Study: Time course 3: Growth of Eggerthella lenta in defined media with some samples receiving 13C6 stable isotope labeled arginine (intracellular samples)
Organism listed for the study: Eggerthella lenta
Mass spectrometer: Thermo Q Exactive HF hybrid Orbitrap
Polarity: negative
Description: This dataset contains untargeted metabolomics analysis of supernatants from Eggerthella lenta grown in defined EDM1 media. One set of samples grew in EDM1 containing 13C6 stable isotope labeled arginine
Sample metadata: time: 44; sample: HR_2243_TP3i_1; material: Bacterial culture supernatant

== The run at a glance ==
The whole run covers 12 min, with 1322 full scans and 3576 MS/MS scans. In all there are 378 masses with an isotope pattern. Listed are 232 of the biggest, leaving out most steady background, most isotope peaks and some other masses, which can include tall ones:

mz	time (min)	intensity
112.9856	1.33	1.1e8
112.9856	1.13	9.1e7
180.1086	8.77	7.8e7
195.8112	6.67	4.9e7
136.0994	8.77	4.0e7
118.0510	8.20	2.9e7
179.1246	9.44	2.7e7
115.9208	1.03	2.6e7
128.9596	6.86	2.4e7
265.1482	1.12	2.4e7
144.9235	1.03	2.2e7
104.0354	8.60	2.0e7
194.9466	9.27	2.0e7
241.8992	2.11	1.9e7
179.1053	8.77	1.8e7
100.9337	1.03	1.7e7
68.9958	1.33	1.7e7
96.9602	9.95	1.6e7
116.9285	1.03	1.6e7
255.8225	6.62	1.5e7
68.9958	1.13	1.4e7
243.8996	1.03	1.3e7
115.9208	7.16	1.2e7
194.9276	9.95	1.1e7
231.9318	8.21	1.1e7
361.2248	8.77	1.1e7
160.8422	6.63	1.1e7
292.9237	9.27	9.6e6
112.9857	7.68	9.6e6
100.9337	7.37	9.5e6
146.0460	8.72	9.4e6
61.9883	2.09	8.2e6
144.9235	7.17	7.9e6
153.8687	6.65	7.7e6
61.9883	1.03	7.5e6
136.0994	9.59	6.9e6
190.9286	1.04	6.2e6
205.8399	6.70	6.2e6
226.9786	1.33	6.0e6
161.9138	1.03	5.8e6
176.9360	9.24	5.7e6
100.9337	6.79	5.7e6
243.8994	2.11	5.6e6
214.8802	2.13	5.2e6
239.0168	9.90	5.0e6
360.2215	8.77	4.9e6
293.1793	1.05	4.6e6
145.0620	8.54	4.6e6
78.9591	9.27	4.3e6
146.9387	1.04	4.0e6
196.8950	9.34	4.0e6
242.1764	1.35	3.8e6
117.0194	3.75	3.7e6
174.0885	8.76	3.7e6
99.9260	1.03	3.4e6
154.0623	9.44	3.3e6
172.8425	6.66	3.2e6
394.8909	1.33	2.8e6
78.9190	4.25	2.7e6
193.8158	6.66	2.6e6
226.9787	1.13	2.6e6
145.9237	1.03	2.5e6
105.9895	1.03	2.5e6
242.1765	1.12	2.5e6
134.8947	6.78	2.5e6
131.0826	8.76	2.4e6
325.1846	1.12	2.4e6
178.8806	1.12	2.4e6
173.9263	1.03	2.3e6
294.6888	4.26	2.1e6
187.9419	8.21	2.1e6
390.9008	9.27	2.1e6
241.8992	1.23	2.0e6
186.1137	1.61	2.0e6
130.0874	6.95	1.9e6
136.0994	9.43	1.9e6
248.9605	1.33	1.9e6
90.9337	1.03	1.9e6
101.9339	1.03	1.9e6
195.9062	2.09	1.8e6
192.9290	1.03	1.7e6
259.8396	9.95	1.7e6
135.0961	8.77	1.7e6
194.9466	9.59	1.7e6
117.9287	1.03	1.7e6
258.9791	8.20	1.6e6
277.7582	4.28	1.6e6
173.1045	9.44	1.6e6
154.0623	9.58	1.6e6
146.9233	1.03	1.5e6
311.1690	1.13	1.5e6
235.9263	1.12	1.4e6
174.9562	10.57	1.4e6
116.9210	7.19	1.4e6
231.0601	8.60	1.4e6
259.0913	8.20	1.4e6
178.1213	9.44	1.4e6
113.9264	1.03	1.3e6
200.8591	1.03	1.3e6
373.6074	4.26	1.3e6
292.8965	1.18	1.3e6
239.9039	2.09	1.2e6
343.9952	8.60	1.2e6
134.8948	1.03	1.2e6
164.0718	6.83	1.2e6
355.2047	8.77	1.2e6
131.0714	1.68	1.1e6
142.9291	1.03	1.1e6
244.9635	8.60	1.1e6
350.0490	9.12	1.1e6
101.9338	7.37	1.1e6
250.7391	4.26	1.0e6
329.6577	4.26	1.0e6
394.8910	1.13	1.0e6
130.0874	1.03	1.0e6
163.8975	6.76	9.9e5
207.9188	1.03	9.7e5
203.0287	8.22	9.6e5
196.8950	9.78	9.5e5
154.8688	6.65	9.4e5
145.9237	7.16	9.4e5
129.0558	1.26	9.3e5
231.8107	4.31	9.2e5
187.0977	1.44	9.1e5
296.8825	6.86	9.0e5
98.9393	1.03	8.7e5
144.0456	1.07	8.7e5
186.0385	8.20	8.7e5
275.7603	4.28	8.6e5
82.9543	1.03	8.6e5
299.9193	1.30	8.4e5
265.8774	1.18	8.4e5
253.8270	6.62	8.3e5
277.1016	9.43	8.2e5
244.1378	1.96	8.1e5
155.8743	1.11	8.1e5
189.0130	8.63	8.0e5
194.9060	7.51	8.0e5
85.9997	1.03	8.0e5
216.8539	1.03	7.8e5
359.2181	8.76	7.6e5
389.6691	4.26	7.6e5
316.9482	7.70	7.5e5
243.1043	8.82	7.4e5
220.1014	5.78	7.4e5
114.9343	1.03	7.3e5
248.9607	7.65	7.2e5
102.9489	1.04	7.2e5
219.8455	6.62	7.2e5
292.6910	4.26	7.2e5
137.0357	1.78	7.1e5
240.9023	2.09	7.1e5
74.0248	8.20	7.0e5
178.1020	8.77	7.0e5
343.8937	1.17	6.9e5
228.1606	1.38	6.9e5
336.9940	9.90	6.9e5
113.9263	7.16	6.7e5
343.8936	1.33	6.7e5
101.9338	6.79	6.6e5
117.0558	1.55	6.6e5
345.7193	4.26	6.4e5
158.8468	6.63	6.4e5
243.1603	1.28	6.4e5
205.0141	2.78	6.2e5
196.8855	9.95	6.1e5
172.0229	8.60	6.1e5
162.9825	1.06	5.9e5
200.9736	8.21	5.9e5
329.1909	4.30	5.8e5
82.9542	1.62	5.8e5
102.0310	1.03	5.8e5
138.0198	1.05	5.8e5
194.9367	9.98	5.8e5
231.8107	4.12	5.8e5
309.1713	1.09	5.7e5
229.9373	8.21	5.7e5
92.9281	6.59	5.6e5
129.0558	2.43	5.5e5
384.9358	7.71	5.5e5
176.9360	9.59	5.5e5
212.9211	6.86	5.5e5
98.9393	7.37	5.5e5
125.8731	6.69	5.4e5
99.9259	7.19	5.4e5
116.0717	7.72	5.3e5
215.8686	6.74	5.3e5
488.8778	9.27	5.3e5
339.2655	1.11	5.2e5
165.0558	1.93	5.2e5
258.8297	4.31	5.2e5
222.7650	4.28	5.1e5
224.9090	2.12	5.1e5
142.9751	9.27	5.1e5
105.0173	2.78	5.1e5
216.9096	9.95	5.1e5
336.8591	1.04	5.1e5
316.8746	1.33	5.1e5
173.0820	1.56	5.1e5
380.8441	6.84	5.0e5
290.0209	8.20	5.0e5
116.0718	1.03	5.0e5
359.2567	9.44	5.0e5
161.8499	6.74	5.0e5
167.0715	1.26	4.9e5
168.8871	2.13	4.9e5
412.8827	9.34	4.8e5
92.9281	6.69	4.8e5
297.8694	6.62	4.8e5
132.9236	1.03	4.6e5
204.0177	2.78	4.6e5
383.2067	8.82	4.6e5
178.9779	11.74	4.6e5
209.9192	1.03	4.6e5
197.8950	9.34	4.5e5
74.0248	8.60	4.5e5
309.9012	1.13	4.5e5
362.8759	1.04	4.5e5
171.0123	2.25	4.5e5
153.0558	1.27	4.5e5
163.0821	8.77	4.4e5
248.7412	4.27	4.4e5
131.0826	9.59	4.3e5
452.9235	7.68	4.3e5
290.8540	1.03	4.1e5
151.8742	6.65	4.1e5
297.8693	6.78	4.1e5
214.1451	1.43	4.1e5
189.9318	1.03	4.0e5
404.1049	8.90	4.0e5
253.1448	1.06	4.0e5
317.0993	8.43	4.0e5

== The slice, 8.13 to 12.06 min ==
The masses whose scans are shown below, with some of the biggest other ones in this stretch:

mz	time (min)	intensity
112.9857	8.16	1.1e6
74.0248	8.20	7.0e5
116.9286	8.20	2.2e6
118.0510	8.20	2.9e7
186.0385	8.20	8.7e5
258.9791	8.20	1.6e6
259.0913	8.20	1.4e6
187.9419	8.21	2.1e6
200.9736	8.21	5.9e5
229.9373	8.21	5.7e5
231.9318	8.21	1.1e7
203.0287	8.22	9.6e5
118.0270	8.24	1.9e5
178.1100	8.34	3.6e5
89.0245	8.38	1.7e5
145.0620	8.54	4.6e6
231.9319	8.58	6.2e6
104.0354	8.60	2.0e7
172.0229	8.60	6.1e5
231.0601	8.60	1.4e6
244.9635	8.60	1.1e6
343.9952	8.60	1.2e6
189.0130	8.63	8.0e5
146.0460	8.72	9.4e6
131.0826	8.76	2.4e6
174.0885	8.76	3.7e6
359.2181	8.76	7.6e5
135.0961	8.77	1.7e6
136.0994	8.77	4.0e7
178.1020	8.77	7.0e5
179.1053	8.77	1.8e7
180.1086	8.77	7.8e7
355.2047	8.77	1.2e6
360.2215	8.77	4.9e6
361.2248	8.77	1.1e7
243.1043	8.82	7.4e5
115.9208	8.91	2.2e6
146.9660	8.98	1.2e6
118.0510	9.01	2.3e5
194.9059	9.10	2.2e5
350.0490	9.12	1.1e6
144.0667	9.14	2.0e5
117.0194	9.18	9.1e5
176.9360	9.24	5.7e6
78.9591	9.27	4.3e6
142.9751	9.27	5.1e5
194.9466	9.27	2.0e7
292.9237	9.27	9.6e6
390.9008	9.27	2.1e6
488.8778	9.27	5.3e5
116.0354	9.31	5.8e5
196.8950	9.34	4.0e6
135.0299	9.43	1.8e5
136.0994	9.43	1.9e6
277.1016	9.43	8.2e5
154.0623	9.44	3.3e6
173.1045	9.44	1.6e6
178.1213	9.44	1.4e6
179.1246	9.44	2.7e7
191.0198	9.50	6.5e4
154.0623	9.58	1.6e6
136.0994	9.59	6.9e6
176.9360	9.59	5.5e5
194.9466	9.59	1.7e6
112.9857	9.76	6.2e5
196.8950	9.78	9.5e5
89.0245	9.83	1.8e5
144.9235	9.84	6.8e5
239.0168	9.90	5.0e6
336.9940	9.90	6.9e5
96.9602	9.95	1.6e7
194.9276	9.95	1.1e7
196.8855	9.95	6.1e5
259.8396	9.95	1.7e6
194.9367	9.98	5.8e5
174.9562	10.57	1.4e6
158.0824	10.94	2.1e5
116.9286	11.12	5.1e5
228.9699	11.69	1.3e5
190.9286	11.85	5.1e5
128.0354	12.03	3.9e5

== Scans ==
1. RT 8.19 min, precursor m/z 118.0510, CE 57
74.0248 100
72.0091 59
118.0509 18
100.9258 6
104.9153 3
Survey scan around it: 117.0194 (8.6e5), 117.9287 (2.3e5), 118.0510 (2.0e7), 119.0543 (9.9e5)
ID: Best structure, with high confidence: threonine, CC(O)C(N)C(=O)O (C4H9NO3, [M-H]-). Class: Carboxylic acids and derivatives.
Peak assignments:
- 72.0091 = C2H2NO2- (C2H6O lost)
- 74.0248 = C2H4NO2- glycinate
- 118.0509 = C4H8NO3- (precursor)
Ranked candidates for C4H9NO3 [M-H]-:
- threonine, CC(O)C(N)C(=O)O, p=0.93
- other, p=0.07

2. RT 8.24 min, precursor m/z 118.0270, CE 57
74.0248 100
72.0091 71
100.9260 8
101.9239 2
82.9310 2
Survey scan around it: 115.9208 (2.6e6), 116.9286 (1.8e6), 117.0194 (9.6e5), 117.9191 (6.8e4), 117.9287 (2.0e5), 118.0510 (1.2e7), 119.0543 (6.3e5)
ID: Not annotated. The spectrum may be mixed.

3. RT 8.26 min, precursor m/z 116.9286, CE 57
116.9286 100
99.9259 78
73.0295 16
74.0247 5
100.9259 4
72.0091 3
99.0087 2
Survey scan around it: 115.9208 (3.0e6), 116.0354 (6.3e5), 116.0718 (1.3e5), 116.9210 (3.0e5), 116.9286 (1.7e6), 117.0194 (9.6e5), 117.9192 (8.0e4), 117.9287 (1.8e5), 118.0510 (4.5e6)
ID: No confident match or formula.

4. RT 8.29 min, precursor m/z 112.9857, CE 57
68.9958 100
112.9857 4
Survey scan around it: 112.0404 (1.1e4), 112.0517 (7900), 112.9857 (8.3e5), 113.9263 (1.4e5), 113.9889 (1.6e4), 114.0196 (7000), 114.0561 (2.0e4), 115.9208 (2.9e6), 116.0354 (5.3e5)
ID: Tentatively Trifluoroacetic acid, O=C(O)C(F)(F)F (C2HF3O2, [M-H]-). Class: Carboxylic acids and derivatives. A better scan would help confirm this.
Peak assignments:
- 68.9958 = CF3- (CO2 lost)
- 112.9857 = C2F3O2- (precursor)
Ranked candidates for C2HF3O2 [M-H]-:
- Trifluoroacetic acid, O=C(O)C(F)(F)F, p=0.59
- 2,2-difluoro-2-hydroxyacetyl fluoride, O=C(F)C(O)(F)F, p=0.06
- 3,3,4-trifluorodioxetane, FC1OOC1(F)F, p=0.04
- other, p=0.31

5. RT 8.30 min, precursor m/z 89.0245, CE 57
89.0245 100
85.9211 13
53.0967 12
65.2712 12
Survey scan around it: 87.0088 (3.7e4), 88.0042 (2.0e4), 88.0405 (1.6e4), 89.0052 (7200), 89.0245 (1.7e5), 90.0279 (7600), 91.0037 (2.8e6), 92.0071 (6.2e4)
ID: Best ion formula, uncertain: C3H5O3-. A better scan would help confirm this.

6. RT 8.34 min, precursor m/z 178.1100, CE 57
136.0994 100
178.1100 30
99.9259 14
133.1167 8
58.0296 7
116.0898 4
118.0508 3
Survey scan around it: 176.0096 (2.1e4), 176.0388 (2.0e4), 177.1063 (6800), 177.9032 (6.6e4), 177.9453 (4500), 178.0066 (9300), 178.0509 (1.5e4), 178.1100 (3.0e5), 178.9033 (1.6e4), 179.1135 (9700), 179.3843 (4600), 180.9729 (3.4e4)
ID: Precursor loses C2H2O to 136.0994.

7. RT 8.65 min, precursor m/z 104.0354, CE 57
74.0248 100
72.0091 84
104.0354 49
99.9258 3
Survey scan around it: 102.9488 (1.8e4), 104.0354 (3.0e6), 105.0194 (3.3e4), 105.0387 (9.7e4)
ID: Best structure, with high confidence: SERINE, NC(CO)C(=O)O (C3H7NO3, [M-H]-). Class: Carboxylic acids and derivatives.
Peak assignments:
- 72.0091 = C2H2NO2- (CH4O lost)
- 74.0248 = C2H4NO2- glycinate
- 104.0354 = C3H6NO3- (precursor)
Ranked candidates for C3H7NO3 [M-H]-:
- SERINE, NC(CO)C(=O)O, p=0.92
- other, p=0.08

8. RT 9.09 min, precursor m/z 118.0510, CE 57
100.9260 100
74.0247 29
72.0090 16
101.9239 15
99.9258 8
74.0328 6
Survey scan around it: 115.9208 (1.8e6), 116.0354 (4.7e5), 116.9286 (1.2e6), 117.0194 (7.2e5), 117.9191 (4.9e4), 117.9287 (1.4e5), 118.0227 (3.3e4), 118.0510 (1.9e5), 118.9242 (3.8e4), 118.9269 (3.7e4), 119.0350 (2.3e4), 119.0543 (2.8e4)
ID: Ion formula C4H8NO3-; adduct and structure open. A better scan would help confirm this. The spectrum may be mixed.

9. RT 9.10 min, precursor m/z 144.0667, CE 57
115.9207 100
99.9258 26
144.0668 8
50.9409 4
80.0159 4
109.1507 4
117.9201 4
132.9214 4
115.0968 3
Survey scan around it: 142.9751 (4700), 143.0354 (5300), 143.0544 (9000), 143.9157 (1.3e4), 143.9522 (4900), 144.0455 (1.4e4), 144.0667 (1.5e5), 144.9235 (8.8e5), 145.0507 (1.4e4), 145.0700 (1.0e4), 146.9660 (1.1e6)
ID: Best ion formula, uncertain: C6H10NO3-. A better scan would help confirm this. Some main peaks are unassigned, so the spectrum may be mixed.

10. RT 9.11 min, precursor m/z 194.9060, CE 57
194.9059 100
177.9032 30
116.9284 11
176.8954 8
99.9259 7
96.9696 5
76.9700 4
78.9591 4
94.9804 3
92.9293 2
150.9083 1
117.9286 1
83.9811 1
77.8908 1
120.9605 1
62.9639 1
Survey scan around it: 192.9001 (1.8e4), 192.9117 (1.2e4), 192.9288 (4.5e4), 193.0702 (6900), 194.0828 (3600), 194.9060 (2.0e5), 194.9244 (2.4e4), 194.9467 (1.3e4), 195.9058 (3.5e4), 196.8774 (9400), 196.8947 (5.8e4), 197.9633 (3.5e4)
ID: Likely inorganic or metal-containing ion.

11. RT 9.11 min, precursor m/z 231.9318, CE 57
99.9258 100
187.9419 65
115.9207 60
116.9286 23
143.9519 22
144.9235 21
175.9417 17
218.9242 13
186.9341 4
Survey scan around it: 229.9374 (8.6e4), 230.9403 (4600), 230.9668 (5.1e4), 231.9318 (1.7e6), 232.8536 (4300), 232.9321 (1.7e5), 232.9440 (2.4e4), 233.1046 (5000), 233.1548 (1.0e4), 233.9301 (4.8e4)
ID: Likely inorganic or metal-containing ion.

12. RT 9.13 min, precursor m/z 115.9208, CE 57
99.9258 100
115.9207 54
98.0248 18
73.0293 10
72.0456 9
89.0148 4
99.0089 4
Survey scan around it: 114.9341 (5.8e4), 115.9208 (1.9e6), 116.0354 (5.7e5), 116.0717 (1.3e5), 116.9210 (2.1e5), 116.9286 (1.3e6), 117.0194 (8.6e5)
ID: Not annotated.

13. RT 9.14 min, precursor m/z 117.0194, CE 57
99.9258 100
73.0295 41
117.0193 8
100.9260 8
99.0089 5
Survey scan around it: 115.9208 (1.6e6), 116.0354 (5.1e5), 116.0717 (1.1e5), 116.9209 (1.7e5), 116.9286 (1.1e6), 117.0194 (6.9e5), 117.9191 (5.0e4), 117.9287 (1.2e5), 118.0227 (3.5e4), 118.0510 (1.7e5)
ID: [M-H]- of C4H6O4, probably Succinic acid, O=C(O)CCC(=O)O. The spectrum may be mixed.

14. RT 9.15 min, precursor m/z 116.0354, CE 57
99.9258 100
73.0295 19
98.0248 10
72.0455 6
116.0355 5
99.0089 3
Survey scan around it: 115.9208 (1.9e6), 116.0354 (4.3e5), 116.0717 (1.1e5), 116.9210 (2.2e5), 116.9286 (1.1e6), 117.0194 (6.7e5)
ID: Ion formula C4H6NO3-; adduct and structure open. Some main peaks are unassigned, so the spectrum may be mixed. The spectrum may be mixed.

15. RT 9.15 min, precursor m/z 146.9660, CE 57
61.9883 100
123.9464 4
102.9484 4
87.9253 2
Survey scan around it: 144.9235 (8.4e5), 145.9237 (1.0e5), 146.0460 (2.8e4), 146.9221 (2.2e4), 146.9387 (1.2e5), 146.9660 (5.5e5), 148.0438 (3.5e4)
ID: Likely inorganic or metal-containing ion. A better scan would help confirm this.

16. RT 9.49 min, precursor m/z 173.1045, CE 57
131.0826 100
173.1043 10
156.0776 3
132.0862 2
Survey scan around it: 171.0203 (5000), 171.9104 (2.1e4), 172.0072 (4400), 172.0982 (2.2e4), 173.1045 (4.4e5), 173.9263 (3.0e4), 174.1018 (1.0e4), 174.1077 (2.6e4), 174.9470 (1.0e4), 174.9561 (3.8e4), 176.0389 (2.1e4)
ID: Ion C6H13N4O2-, likely [M-H]- of C6H14N4O2; structure open. Class: Carboxylic acids and derivatives.
Peak assignments:
- 131.0826 = C5H11N2O2- (CH2N2 lost)
- 173.1043 = C6H13N4O2- (precursor)
Ranked candidates for C6H14N4O2 [M-H]-:
- Arginine, NC(N)=NCCCC(N)C(=O)O, p=0.45
- 3-amino-5-(diaminomethylideneamino)pentanoic acid, N=C(N)NCCC(N)CC(=O)O, p=0.04
- 2-amino-4-[carbamimidoyl(methyl)amino]butanoic acid, CN(CCC(N)C(=O)O)C(=N)N, p=0.03
- other, p=0.48

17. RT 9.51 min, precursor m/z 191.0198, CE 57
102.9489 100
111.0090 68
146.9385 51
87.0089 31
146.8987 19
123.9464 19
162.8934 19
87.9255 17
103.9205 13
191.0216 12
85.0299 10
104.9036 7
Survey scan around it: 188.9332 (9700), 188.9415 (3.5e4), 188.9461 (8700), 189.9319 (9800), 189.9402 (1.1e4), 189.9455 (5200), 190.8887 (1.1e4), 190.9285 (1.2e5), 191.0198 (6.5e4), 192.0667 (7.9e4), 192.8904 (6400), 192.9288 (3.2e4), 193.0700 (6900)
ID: Ion formula C6H7O7-; adduct and structure open. Some main peaks are unassigned, so the spectrum may be mixed. The spectrum may be mixed.

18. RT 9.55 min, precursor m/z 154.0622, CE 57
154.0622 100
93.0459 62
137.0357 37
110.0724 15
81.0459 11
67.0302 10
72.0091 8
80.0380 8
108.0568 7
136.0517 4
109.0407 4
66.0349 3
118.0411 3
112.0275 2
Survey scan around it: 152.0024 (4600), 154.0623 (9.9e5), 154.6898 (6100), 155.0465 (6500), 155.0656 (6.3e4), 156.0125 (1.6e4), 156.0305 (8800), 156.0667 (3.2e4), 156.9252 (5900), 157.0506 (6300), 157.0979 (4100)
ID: [M-H]-, C6H9N3O2, [nH]1cncc1CC(N)C(=O)O, histidine [level 2] No standard was run, so an isomer is possible. (Organic acids and derivatives / Carboxylic acids and derivatives).
Peak assignments:
- 66.0349 = C4H4N- (C2H4N2O2 lost)
- 67.0302 = C3H3N2- (C3H5NO2 lost)
- 72.0091 = C2H2NO2- (C4H6N2 lost)
- 80.0380 = C4H4N2-•
- 81.0459 = C4H5N2- from *Cc1cnc[nH]1
- 93.0459 = C5H5N2- (CH3NO2 lost)
- 108.0568 = C5H6N3- (CH2O2 lost)
- 109.0407 = C5H5N2O- (CH3NO lost)
- 110.0724 = C5H8N3- (CO2 lost)
- 118.0411 = C6H4N3- (2 H2O lost)
- 136.0517 = C6H6N3O- (H2O lost)
- 137.0357 = C6H5N2O2- (NH3 lost)
- 154.0622 = C6H8N3O2- (precursor)

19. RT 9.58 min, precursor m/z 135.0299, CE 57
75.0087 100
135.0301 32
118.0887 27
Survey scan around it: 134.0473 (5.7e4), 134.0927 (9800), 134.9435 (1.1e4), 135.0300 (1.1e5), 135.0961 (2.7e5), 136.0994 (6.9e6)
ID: Ion formula C4H7O5-; adduct and structure open.
Peak assignments:
- 75.0087 = C2H3O3- (C2H4O2 lost)
- 135.0301 = C4H7O5- (precursor)

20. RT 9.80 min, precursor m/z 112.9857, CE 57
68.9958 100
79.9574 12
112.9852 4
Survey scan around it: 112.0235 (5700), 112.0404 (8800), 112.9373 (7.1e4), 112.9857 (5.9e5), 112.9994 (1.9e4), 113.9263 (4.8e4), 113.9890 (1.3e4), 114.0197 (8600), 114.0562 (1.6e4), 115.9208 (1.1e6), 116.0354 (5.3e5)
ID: [M-H]- of C2HF3O2, probably Trifluoroacetic acid, O=C(O)C(F)(F)F. Class: Carboxylic acids and derivatives.
Peak assignments:
- 68.9958 = CF3- (CO2 lost)
- 112.9852 = C2F3O2- (precursor)
Ranked candidates for C2HF3O2 [M-H]-:
- Trifluoroacetic acid, O=C(O)C(F)(F)F, p=0.80
- other, p=0.20

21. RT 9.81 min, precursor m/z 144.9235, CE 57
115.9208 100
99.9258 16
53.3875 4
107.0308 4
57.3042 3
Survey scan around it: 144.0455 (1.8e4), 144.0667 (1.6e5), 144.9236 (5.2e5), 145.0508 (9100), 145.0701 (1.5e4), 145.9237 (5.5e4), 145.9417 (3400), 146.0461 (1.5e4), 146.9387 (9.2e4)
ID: Likely inorganic or metal-containing ion. A better scan would help confirm this.

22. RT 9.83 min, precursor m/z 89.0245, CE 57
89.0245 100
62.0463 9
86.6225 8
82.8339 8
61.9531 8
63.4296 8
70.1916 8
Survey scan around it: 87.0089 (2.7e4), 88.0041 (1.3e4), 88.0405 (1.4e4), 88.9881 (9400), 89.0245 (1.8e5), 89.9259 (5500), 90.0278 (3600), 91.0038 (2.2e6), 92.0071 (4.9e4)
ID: Best ion formula, uncertain: C3H5O3-. A better scan would help confirm this.

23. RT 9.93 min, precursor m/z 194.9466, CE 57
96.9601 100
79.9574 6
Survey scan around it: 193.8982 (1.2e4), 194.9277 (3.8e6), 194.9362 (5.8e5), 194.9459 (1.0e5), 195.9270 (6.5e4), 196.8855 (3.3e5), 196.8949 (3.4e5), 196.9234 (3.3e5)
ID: Likely inorganic or metal-containing ion. A better scan would help confirm this. The spectrum may be mixed.

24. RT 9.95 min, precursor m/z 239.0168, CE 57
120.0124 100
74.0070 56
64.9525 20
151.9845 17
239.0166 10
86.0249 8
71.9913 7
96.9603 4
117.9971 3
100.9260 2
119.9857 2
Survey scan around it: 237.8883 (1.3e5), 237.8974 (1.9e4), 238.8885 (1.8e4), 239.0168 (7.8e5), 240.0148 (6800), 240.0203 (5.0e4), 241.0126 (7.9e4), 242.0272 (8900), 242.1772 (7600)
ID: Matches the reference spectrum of Cystine. Formula C6H12N2O4S2, ion [M-H]-, structure NC(CSSCC(N)C(=O)O)C(=O)O. Compound class: Carboxylic acids and derivatives.
Peak assignments:
- 64.9525 = HS2-
- 71.9913 = C2H2NS-
- 74.0070 = C2H4NS-
- 86.0249 = C3H4NO2-
- 117.9971 = C3H4NO2S-
- 120.0124 = C3H6NO2S-
- 151.9845 = C3H6NO2S2- (C3H5NO2 lost)
- 239.0166 = C6H11N2O4S2- (precursor)

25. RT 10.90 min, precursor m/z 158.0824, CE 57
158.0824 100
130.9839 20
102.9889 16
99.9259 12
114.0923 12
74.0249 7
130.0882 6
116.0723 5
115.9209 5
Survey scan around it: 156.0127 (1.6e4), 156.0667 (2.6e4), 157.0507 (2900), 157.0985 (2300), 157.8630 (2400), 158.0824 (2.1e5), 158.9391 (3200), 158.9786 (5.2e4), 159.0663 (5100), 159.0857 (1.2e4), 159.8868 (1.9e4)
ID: Ion C7H12NO3-, likely [M-H]- of C7H13NO3; structure open.

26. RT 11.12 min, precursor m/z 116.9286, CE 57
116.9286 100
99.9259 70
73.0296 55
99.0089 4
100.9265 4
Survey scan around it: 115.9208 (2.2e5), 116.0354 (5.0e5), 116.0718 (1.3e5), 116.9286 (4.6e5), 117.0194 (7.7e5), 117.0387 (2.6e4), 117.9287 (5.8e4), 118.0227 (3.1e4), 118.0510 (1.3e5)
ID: Unknown. The spectrum may be mixed.

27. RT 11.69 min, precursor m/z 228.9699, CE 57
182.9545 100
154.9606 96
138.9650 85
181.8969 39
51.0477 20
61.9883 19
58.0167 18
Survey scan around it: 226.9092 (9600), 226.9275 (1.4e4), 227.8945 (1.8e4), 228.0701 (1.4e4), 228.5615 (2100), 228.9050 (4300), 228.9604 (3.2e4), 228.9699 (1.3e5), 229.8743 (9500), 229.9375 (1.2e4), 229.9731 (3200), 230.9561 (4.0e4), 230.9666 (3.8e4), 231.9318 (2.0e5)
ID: Likely inorganic or metal-containing ion.

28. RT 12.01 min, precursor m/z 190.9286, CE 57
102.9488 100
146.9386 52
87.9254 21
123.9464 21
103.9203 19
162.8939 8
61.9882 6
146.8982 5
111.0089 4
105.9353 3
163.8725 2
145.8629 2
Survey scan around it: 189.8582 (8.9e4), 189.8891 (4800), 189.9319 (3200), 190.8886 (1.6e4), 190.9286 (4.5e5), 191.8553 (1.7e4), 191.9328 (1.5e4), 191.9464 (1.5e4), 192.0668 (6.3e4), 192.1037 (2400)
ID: Likely inorganic or metal-containing ion.

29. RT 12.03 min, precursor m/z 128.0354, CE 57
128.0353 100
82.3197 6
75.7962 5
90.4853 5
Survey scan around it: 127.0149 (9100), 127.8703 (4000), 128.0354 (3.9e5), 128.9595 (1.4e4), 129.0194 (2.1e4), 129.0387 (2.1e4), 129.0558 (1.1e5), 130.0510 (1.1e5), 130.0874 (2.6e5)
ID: Ion formula C5H6NO3-; adduct and structure open. A better scan would help confirm this.

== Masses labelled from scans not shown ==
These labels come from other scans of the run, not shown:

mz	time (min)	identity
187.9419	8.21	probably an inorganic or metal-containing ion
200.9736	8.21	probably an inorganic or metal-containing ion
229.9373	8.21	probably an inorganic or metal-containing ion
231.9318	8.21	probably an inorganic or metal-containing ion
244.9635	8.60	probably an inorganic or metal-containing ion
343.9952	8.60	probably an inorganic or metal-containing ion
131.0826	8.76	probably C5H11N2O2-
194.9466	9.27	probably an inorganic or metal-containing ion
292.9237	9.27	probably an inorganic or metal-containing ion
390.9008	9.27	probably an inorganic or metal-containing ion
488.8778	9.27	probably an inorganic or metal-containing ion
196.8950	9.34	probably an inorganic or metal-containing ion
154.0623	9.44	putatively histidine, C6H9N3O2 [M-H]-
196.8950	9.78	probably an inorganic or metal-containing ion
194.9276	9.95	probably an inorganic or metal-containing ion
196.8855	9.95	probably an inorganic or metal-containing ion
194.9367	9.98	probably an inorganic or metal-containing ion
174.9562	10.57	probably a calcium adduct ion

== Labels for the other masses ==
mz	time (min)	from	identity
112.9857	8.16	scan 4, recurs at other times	tentatively Trifluoroacetic acid, C2HF3O2 [M-H]-, usually a lab contaminant (perhaps background, or a peak's tail)
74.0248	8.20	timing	probably an in-source fragment of the molecule that gives 118.0510 (threonine)
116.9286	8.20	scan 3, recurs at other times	no label (perhaps background, or a peak's tail)
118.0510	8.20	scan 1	threonine, C4H9NO3 [M-H]-
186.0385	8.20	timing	probably [M-H+HCOONa]- of the molecule that gives 118.0510 (threonine)
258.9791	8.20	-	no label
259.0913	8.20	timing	probably [2M+Na-2H]- of the molecule that gives 118.0510 (threonine)
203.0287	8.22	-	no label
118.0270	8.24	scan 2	no label
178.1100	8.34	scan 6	no label
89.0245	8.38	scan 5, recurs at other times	tentatively C3H5O3- (perhaps background, or a peak's tail)
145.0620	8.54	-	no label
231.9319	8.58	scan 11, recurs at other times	probably an inorganic or metal-containing ion (perhaps background, or a peak's tail)
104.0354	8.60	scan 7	SERINE, C3H7NO3 [M-H]-
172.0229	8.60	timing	probably [M-H+HCOONa]- of the molecule that gives 104.0354 (SERINE)
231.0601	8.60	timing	probably [2M+Na-2H]- of the molecule that gives 104.0354 (SERINE)
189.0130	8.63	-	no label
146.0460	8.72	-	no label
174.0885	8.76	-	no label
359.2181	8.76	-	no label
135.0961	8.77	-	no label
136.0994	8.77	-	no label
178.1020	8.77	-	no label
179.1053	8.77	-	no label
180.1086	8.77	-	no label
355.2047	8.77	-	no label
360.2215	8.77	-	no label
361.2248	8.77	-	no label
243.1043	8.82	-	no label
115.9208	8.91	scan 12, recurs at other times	no label (perhaps background, or a peak's tail)
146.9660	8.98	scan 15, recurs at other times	probably an inorganic or metal-containing ion (perhaps background, or a peak's tail)
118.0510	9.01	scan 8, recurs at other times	probably C4H8NO3- (the spectrum may be mixed) (perhaps background, or a peak's tail)
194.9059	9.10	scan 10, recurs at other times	probably an inorganic or metal-containing ion (perhaps background, or a peak's tail)
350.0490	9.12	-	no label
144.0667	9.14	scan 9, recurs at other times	tentatively C6H10NO3- (the spectrum may be mixed) (perhaps background, or a peak's tail)
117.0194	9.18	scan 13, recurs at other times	likely Succinic acid, C4H6O4 [M-H]- (the spectrum may be mixed) (perhaps background, or a peak's tail)
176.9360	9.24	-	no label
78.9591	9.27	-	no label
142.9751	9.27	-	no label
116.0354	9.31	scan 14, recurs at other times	probably C4H6NO3- (the spectrum may be mixed) (perhaps background, or a peak's tail)
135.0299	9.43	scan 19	C4H7O5-
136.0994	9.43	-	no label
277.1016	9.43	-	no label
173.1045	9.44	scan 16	probably C6H14N4O2 [M-H]-
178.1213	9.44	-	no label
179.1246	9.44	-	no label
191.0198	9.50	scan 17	probably C6H7O7- (the spectrum may be mixed)
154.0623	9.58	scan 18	putatively histidine, C6H9N3O2 [M-H]-
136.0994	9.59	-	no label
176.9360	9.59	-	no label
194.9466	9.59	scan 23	probably an inorganic or metal-containing ion
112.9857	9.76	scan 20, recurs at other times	likely Trifluoroacetic acid, C2HF3O2 [M-H]-, usually a lab contaminant (perhaps background, or a peak's tail)
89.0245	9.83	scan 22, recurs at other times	tentatively C3H5O3- (perhaps background, or a peak's tail)
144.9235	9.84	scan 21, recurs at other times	probably an inorganic or metal-containing ion (perhaps background, or a peak's tail)
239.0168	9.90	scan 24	putatively Cystine, C6H12N2O4S2 [M-H]-
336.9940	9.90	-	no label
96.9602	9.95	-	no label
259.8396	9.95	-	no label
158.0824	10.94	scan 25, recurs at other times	probably C7H13NO3 [M-H]- (perhaps background, or a peak's tail)
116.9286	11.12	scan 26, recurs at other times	no label (perhaps background, or a peak's tail)
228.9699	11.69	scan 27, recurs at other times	probably an inorganic or metal-containing ion (perhaps background, or a peak's tail)
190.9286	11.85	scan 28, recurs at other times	probably an inorganic or metal-containing ion (perhaps background, or a peak's tail)
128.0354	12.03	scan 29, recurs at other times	probably C5H6NO3- (perhaps background, or a peak's tail)

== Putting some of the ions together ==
- At 8.20 min, 4 masses probably come from one molecule, threonine (C4H9NO3): 118.0510 [M-H]-, 186.0385 [M-H+HCOONa]-, 259.0913 [2M+Na-2H]- and 74.0248 fragment.
- At 8.60 min, 3 masses probably come from one molecule, SERINE (C3H7NO3): 104.0354 [M-H]-, 172.0229 [M-H+HCOONa]- and 231.0601 [2M+Na-2H]-.